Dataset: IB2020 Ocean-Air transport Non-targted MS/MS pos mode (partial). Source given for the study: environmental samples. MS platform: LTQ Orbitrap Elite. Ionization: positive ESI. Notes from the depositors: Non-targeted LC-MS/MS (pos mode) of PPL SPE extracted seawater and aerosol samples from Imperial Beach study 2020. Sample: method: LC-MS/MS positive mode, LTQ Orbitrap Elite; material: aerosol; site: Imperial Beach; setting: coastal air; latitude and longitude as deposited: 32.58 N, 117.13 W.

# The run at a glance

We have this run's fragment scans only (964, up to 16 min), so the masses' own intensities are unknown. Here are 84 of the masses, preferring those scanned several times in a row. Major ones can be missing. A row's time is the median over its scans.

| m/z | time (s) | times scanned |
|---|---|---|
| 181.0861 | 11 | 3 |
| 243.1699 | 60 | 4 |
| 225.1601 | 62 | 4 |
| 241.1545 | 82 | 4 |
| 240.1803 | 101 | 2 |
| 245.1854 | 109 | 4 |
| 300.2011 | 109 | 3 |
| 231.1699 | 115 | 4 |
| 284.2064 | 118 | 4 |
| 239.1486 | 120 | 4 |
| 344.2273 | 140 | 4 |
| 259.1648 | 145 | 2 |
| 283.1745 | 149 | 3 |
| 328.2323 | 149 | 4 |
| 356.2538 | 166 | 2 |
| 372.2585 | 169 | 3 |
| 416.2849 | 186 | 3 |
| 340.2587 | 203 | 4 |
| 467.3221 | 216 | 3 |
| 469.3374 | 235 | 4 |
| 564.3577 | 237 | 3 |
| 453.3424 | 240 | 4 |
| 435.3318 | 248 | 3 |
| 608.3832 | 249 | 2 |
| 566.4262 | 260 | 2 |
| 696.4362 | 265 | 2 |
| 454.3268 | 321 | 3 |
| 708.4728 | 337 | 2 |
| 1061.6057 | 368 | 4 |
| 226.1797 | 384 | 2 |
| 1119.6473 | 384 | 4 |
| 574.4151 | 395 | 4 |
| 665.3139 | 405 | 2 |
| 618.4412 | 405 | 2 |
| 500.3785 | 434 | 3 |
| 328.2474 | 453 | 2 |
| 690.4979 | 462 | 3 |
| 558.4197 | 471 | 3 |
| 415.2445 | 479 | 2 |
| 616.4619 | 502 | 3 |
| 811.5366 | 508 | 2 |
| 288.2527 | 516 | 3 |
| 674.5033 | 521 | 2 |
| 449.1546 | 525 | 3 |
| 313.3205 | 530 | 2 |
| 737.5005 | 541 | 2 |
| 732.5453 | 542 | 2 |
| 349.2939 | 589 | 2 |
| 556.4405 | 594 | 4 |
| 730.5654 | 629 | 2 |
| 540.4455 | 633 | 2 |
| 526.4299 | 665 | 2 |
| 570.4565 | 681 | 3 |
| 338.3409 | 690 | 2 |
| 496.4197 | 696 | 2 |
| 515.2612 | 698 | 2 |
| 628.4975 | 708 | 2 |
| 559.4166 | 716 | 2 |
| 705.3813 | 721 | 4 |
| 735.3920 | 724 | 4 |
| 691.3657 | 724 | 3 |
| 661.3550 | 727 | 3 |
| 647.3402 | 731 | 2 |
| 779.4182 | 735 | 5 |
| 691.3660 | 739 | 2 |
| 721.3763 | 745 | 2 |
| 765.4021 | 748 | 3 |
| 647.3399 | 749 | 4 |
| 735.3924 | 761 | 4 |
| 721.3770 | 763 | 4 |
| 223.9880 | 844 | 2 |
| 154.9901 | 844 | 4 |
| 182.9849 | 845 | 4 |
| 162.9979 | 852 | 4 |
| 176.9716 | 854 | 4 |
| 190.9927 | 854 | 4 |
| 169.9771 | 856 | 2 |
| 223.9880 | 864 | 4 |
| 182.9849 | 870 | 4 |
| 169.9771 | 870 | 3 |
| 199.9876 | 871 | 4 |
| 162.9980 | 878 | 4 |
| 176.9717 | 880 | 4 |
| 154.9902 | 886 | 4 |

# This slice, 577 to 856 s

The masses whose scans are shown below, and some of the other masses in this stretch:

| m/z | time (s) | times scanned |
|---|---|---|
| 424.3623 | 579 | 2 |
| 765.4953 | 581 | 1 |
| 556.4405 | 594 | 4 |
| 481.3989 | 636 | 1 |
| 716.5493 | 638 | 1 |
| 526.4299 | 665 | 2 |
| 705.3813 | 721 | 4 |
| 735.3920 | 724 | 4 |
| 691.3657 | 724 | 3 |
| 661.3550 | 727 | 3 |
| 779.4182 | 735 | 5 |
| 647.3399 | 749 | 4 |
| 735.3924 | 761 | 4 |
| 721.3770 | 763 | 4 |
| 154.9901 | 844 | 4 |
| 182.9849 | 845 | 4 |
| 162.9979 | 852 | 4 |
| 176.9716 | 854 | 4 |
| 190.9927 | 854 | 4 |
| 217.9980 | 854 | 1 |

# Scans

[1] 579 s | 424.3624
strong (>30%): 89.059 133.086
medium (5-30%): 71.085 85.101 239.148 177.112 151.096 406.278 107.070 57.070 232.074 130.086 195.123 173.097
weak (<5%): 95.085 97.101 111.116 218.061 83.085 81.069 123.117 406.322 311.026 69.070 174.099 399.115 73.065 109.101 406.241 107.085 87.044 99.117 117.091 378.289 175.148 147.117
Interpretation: [M+NH4]+ of C22H46O6; probably Laureth-5, CCCCCCCCCCCCOCCOCCOCCOCCOCCO or a near isomer. Confidence 0.78. Class: Organooxygen compounds.
Annotated peaks: 239.148: C10H23O6+ | 195.123: C8H19O5+ | 151.096: C6H15O4+ | 107.070: C4H11O3+ | 97.101: C7H13+ | 95.085: C7H11+ | 85.101: C6H13+ | 71.085: C5H11+ | 57.070: C4H9+

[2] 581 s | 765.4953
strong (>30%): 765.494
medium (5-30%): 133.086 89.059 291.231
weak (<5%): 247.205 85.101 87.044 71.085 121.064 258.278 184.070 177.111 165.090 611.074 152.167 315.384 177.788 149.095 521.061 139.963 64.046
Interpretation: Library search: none. No formula scored well. Fragments with one fitting formula: 133.086 C6H13O3+, 89.059 C4H9O2+, 87.044 C4H7O2+, 85.101 C6H13+, 71.085 C5H11+. Often a marker: 133.086 (polyethylene glycol unit), 89.059 (polyethylene glycol unit); isomers are possible.

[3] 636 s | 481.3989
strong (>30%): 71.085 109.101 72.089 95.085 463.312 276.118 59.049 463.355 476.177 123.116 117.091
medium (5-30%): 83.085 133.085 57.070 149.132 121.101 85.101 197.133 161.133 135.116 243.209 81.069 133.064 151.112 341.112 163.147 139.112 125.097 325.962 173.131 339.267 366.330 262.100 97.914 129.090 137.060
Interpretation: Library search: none. No formula scored well. Fragments with one fitting formula: 151.112 C10H15O+, 149.132 C11H17+, 139.112 C9H15O+, 137.060 C8H9O2+, 135.116 C10H15+, 133.085 C6H13O3+, 129.090 C7H13O2+, 123.116 C9H15+, 121.101 C9H13+, 117.091 C6H13O2+, 109.101 C8H13+, 95.085 C7H11+, 85.101 C6H13+, 83.085 C6H11+, 81.069 C6H9+, 71.085 C5H11+. Often a marker: 133.085 (polyethylene glycol unit); isomers are possible.

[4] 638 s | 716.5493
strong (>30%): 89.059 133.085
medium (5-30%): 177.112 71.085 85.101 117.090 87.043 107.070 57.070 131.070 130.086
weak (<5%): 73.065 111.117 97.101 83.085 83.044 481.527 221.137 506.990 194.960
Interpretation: [M+NH4]+ of C36H74O12; a weak lead is CCCCCCCCCCCCCCOCCOCCOCCOCCOCCOCCOCCOCCOCCOCCOCCO or something close to it. Confidence 0.53. Class: Organooxygen compounds.
Annotated peaks: 177.112: C8H17O4+ | 133.085: C6H13O3+ | 131.070: C6H11O3+ | 117.090: C6H13O2+ | 111.117: C8H15+ | 107.070: C4H11O3+ | 97.101: C7H13+ | 89.059: C4H9O2+ | 87.043: C4H7O2+ | 85.101: C6H13+ | 73.065: C4H9O+ | 71.085: C5H11+ | 57.070: C4H9+
Candidates for C36H74O12 [M+NH4]+, with the chance of each: CCCCCCCCCCCCCCOCCOCCOCCOCCOCCOCCOCCOCCOCCOCCOCCO: 39% | not listed: 61%

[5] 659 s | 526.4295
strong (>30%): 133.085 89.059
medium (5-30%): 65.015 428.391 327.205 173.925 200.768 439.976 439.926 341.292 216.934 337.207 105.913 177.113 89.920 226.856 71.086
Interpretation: [M+NH4]+ of C27H56O8; a weak lead is CCCCCCCCCCCCCOCCOCCOCCOCCOCCOCCOCCO or something close to it. Confidence 0.63. Class: Organooxygen compounds. This scan alone may not settle the call.
Annotated peaks: 71.086: C5H11+

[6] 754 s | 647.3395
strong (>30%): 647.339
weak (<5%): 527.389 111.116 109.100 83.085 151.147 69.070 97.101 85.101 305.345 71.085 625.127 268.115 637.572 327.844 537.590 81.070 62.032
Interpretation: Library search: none. No formula scored well. Fragments with one fitting formula: 151.147 C11H19+, 111.116 C8H15+, 109.100 C8H13+, 97.101 C7H13+, 85.101 C6H13+, 83.085 C6H11+, 81.070 C6H9+, 71.085 C5H11+, 69.070 C5H9+.

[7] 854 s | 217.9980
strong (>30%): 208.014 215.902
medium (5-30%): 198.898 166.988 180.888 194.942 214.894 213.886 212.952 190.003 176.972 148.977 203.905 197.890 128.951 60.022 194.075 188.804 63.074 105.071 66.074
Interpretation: Reads as inorganic or metal-containing ion. Confidence 0.80.

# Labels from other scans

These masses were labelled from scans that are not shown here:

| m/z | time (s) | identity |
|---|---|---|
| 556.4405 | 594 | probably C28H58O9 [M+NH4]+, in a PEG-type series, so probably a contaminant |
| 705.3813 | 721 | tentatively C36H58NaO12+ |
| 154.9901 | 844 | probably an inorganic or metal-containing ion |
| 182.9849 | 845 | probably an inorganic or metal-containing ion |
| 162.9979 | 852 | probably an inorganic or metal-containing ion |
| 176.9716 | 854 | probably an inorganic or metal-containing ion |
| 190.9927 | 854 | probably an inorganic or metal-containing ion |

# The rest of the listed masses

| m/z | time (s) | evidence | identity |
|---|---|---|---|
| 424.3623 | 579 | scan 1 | likely Laureth-5 or an isomer, C22H46O6 [M+NH4]+, usually a lab contaminant |
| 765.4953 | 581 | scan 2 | unlabelled |
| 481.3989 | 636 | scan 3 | unlabelled |
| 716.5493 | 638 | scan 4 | tentatively CCCCCCCCCCCCCCOCCOCCOCCOCCOCCOCCOCCOCCOCCOCCOCCO or an isomer, C36H74O12 [M+NH4]+, usually a lab contaminant |
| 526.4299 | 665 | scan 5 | tentatively CCCCCCCCCCCCCOCCOCCOCCOCCOCCOCCOCCO or an isomer, C27H56O8 [M+NH4]+, usually a lab contaminant |
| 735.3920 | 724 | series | probably an ethoxylated polymer, in a series with steps of C2H4O |
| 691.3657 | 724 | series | probably an ethoxylated polymer, in a series with steps of C2H4O |
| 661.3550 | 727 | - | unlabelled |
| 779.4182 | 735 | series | probably an ethoxylated polymer, in a series with steps of C2H4O |
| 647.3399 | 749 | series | probably an ethoxylated polymer, in a series with steps of C2H4O |
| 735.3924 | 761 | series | probably an ethoxylated polymer, in a series with steps of C2H4O |
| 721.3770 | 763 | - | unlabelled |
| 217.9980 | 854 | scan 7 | probably an inorganic or metal-containing ion |